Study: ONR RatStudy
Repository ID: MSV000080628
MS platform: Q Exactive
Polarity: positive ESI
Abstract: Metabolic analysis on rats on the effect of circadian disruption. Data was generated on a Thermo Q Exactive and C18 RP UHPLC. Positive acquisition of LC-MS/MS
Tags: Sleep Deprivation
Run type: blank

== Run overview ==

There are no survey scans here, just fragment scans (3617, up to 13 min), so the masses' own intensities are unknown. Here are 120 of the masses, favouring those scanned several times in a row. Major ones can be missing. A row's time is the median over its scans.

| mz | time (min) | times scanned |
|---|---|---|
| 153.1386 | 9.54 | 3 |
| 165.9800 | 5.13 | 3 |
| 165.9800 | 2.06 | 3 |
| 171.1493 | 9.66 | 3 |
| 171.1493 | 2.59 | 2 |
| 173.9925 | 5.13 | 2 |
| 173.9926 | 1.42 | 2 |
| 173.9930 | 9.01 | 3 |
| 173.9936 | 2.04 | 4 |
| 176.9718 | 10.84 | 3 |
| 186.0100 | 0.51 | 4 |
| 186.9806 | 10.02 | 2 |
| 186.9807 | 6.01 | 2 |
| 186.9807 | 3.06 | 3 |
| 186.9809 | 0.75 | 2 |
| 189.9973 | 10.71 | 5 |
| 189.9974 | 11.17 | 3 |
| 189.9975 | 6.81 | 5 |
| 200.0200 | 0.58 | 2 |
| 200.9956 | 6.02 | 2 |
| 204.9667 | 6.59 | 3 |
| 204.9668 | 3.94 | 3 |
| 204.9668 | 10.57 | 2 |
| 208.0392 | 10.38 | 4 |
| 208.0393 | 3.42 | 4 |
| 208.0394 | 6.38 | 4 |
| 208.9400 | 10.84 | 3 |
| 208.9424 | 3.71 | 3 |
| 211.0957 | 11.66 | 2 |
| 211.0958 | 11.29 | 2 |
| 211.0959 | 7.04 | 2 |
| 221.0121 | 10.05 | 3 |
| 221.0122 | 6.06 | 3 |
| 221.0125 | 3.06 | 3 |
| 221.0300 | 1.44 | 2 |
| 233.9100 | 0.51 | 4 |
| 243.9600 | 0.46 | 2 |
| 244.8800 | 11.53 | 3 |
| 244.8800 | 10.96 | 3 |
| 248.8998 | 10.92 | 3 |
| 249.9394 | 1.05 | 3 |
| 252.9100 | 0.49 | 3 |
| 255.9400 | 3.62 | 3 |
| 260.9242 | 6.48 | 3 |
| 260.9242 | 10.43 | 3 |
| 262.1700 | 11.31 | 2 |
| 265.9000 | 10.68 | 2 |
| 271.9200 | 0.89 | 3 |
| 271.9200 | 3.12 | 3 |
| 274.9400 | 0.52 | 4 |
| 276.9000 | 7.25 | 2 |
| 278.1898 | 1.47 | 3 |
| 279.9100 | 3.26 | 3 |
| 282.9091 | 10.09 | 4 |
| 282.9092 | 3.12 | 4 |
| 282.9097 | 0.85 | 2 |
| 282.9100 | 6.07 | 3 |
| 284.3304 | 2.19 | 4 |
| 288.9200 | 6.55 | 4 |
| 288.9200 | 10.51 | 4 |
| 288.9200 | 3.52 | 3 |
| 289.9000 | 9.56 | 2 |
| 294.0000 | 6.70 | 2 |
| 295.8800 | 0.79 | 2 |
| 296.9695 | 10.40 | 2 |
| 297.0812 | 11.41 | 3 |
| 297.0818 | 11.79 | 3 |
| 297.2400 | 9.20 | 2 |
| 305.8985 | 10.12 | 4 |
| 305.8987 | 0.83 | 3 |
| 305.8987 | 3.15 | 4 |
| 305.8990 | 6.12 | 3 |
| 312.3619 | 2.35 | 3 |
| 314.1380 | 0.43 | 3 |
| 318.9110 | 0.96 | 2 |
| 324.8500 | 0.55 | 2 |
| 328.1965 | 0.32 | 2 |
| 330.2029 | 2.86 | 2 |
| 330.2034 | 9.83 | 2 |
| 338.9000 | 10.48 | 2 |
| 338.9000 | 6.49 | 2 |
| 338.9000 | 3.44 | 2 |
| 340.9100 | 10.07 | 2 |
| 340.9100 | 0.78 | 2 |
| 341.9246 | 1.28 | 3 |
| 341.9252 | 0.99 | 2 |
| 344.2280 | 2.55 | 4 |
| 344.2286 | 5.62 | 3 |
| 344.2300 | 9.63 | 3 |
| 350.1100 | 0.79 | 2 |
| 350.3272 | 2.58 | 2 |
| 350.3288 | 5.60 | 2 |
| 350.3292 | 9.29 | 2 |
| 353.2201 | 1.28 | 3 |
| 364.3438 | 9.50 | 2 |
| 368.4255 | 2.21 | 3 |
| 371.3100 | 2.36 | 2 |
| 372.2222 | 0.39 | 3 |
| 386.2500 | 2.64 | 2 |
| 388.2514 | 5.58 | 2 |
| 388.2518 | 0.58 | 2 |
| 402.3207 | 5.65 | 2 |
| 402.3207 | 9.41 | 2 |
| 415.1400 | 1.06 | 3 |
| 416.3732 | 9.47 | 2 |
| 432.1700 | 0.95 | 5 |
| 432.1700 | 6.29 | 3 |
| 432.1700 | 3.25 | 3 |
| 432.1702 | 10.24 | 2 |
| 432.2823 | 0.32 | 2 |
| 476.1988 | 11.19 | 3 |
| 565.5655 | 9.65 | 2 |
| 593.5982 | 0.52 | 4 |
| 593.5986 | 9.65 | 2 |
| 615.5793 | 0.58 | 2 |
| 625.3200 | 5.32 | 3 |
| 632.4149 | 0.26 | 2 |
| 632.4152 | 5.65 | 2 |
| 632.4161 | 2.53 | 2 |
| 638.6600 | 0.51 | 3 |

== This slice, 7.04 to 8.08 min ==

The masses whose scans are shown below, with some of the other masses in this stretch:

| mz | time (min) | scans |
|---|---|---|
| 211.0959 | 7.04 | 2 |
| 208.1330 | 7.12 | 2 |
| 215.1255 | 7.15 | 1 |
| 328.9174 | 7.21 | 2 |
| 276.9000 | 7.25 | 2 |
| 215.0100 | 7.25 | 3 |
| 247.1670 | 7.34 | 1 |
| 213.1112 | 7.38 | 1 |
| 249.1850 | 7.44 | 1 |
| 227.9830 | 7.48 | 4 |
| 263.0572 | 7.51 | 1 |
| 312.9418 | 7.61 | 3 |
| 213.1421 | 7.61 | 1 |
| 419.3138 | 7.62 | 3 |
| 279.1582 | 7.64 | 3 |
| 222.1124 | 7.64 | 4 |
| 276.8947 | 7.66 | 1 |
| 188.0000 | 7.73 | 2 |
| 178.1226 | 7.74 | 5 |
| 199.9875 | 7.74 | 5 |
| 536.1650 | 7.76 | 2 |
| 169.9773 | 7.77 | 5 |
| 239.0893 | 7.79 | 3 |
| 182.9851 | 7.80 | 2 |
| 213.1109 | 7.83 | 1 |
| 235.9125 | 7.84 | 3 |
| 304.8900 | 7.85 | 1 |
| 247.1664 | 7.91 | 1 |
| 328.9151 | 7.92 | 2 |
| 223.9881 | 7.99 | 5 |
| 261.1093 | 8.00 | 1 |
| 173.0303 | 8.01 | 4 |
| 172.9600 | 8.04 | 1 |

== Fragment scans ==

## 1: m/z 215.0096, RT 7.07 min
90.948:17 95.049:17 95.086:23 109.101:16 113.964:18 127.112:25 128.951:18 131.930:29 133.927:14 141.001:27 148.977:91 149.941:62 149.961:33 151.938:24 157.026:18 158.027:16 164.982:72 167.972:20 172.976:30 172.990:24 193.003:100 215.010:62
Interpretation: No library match. Formula: undetermined.

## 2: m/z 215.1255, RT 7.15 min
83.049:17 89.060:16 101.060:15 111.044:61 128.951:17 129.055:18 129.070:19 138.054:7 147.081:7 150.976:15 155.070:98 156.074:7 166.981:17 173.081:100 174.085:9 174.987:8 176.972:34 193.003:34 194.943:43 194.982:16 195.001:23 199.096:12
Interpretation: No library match. Formula: undetermined.

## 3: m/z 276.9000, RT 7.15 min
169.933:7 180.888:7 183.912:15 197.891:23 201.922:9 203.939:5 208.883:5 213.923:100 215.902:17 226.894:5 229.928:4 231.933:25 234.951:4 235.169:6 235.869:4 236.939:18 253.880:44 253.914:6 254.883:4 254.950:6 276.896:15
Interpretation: Reads as inorganic or metal-containing ion.

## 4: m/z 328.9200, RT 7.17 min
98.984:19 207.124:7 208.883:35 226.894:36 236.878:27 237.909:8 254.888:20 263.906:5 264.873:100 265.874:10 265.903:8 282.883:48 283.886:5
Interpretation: Reads as inorganic or metal-containing ion.

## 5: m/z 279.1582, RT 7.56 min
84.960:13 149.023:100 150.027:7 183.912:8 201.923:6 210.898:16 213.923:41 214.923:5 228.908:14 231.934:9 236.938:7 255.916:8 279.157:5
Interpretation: Likely formula C16H22O4 ([M+H]+, ion C16H23O4+). Likely class: Benzene and substituted derivatives.
Possible structures for C16H22O4 [M+H]+ (probability): 0.17 Dibutyl phthalate, CCCCOC(=O)c1ccccc1C(=O)OCCCC; 0.08 Diisobutyl phthalate, CC(C)COC(=O)c1ccccc1C(=O)OCC(C)C; 0.07 Octyl hydrogen phthalate, CCCCCCCCOC(=O)c1ccccc1C(=O)O; 0.04 di-sec-butyl phthalate, CCC(C)OC(=O)c1ccccc1C(=O)OC(C)CC; 0.04 MEHP, CCCCC(CC)COC(=O)c1ccccc1C(=O)O; 0.60 other
Assigned peaks: 149.023 C8H5O3+ (C8H18O lost); 279.157 C16H23O4+ (precursor)

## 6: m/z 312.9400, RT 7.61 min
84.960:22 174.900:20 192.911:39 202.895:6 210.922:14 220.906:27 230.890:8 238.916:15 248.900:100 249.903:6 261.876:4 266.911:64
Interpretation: Reads as inorganic or metal-containing ion.

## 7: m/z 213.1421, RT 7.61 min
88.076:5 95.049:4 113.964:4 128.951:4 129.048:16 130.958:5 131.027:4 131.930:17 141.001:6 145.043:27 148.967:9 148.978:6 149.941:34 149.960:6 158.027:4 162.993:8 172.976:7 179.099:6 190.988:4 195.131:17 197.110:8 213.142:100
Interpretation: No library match. Formula: undetermined. Losses from the precursor: H2O to 195.131.

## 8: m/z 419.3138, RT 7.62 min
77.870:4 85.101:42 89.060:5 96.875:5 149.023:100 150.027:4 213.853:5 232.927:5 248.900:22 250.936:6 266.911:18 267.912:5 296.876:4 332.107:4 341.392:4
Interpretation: Tentative composition C26H43O4+. A better scan would help confirm this.
Assigned peaks: 85.101 C6H13+; 149.023 C8H5O3+

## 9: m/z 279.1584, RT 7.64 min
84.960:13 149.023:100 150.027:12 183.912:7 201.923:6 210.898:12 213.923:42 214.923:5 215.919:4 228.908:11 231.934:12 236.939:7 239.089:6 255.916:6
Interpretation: Likely formula C16H22O4 ([M+H]+, ion C16H23O4+). Some main peaks are unassigned, so the spectrum may be mixed.

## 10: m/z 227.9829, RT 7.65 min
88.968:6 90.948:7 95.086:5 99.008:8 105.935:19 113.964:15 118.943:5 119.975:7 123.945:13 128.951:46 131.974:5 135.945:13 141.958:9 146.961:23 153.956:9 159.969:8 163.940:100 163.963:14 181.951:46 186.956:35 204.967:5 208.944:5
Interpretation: Reads as inorganic or metal-containing ion.

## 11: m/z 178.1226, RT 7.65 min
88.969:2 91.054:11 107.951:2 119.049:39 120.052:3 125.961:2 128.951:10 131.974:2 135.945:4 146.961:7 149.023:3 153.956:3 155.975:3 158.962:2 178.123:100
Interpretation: Composition C11H16NO+; not identified further.
Assigned peaks: 91.054 C7H7+ (C4H9NO lost); 119.049 C8H7O+ (C3H9N lost); 178.123 C11H16NO+ (precursor)

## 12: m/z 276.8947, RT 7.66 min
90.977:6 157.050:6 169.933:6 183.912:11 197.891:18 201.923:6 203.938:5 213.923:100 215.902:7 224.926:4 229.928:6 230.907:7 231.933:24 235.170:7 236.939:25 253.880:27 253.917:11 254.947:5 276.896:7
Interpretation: Reads as inorganic or metal-containing ion.

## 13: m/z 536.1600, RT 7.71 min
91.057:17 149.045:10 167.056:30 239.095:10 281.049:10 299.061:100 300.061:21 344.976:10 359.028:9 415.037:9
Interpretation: Reads as siloxane background ion.

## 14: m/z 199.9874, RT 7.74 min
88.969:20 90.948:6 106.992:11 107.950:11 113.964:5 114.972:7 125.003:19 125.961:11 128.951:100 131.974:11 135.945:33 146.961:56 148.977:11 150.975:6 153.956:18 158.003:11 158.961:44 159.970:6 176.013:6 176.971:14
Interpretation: Reads as inorganic or metal-containing ion.

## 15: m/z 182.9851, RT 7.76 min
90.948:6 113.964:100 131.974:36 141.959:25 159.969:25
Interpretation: Reads as inorganic or metal-containing ion.

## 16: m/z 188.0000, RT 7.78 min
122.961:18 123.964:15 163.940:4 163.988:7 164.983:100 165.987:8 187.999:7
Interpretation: Reads as inorganic or metal-containing ion.

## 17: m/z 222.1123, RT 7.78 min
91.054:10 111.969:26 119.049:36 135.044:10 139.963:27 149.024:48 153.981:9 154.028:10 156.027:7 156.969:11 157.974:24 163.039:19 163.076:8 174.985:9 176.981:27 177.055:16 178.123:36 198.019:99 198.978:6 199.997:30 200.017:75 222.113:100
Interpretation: Tentative composition C12H16NO3+. Some main peaks are unassigned, so the spectrum may be mixed.

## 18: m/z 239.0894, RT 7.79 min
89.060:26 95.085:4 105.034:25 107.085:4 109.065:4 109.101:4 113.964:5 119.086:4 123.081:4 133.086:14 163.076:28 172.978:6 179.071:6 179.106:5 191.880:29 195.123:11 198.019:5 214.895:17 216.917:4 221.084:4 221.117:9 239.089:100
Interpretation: Composition C10H16NaO5+; not identified further. Another ion of the same compound would help confirm this.
Assigned peaks: 89.060 C4H9O2+ (C6H7NaO3 lost); 95.085 C7H11+ (C3H5NaO5 lost); 105.034 C7H5O+; 107.085 C8H11+ (C2H5NaO5 lost); 109.065 C7H9O+ (C3H7NaO4 lost); 109.101 C8H13+ (C2H3NaO5 lost); 119.086 C9H11+; 123.081 C8H11O+ (C2H5NaO4 lost); 133.086 C6H13O3+ (C4H3NaO2 lost); 163.076 C10H11O2+; 179.071 C10H11O3+; 239.089 C10H16NaO5+ (precursor)

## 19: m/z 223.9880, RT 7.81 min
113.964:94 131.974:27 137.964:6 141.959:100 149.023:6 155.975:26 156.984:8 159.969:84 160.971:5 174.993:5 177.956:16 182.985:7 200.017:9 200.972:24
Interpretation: Reads as inorganic or metal-containing ion.

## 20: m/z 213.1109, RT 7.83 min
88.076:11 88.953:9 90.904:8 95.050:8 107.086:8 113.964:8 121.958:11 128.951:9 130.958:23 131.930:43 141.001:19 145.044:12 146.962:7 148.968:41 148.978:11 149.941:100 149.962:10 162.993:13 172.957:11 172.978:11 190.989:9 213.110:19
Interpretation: Tentative composition C11H17O4+. This spectrum alone may not be enough to confirm it. Some main peaks are unassigned, so the spectrum may be mixed.

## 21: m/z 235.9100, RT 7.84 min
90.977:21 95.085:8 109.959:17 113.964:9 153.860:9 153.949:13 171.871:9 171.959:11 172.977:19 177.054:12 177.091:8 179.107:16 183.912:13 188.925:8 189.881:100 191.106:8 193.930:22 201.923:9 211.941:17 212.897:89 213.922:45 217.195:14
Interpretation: Reads as inorganic or metal-containing ion.

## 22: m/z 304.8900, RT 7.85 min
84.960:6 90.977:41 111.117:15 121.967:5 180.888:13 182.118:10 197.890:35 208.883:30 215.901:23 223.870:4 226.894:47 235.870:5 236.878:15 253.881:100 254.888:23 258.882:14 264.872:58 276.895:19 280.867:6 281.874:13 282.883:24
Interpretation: Reads as inorganic or metal-containing ion.

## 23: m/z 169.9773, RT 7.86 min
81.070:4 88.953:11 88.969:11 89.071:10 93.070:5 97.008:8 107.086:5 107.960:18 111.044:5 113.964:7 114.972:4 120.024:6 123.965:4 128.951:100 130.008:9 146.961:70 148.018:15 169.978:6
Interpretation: Reads as inorganic or metal-containing ion. A better scan would help confirm this.

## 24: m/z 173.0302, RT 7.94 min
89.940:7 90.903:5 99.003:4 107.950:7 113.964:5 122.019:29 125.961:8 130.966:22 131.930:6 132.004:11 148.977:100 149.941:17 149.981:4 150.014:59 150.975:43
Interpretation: Reads as inorganic or metal-containing ion.

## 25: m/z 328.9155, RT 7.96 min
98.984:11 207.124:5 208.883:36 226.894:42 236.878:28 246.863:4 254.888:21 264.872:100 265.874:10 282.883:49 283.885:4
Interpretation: Reads as inorganic or metal-containing ion.

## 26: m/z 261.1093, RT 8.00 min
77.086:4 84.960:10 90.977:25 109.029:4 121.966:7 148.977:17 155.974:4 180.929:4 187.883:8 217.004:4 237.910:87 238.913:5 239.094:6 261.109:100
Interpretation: Reads as inorganic or metal-containing ion. A better scan would help confirm this.

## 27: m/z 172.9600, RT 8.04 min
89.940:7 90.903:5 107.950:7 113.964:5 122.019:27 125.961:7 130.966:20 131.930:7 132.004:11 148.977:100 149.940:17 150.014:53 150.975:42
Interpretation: Reads as inorganic or metal-containing ion.

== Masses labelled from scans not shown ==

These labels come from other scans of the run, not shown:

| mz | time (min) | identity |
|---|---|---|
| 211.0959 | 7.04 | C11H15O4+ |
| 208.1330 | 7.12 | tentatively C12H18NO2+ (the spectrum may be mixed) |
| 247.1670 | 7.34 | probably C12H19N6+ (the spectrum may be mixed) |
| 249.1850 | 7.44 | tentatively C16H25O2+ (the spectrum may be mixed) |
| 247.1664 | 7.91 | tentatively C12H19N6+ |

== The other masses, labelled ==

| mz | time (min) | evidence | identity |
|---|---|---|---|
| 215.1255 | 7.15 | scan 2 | unknown |
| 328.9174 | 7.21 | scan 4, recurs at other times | probably an inorganic or metal-containing ion (perhaps background, or a peak's tail) |
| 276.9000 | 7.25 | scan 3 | probably an inorganic or metal-containing ion |
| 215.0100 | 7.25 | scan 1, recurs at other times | unknown (perhaps background, or a peak's tail) |
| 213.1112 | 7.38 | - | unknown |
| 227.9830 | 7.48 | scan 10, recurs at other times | probably an inorganic or metal-containing ion (perhaps background, or a peak's tail) |
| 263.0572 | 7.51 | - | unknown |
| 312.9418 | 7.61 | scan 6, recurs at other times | probably an inorganic or metal-containing ion (perhaps background, or a peak's tail) |
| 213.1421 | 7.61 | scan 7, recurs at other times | unknown (perhaps background, or a peak's tail) |
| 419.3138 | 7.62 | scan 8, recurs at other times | tentatively C26H43O4+ (perhaps background, or a peak's tail) |
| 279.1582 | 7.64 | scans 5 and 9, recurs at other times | probably C16H22O4 [M+H]+ (perhaps background, or a peak's tail) |
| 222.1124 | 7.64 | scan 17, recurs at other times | tentatively C12H16NO3+ (the spectrum may be mixed) (perhaps background, or a peak's tail) |
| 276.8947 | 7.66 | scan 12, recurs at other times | probably an inorganic or metal-containing ion (perhaps background, or a peak's tail) |
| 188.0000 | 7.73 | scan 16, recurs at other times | probably an inorganic or metal-containing ion (perhaps background, or a peak's tail) |
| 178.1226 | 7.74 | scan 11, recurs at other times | C11H16NO+ (perhaps background, or a peak's tail) |
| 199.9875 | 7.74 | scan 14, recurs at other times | probably an inorganic or metal-containing ion (perhaps background, or a peak's tail) |
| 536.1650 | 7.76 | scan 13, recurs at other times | probably a siloxane background ion (perhaps background, or a peak's tail) |
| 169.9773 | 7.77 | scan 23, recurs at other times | probably an inorganic or metal-containing ion (perhaps background, or a peak's tail) |
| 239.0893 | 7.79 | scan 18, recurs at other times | probably C10H16NaO5+ (perhaps background, or a peak's tail) |
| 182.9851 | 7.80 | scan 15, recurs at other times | probably an inorganic or metal-containing ion (perhaps background, or a peak's tail) |
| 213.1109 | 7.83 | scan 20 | tentatively C11H17O4+ (the spectrum may be mixed) |
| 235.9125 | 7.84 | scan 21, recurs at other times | probably an inorganic or metal-containing ion (perhaps background, or a peak's tail) |
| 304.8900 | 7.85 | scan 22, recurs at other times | probably an inorganic or metal-containing ion (perhaps background, or a peak's tail) |
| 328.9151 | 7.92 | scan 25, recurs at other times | probably an inorganic or metal-containing ion (perhaps background, or a peak's tail) |
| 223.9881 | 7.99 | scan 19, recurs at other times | probably an inorganic or metal-containing ion (perhaps background, or a peak's tail) |
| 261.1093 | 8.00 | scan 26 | probably an inorganic or metal-containing ion |
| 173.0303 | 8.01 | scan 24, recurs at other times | probably an inorganic or metal-containing ion (perhaps background, or a peak's tail) |
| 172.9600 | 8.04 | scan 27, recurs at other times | probably an inorganic or metal-containing ion (perhaps background, or a peak's tail) |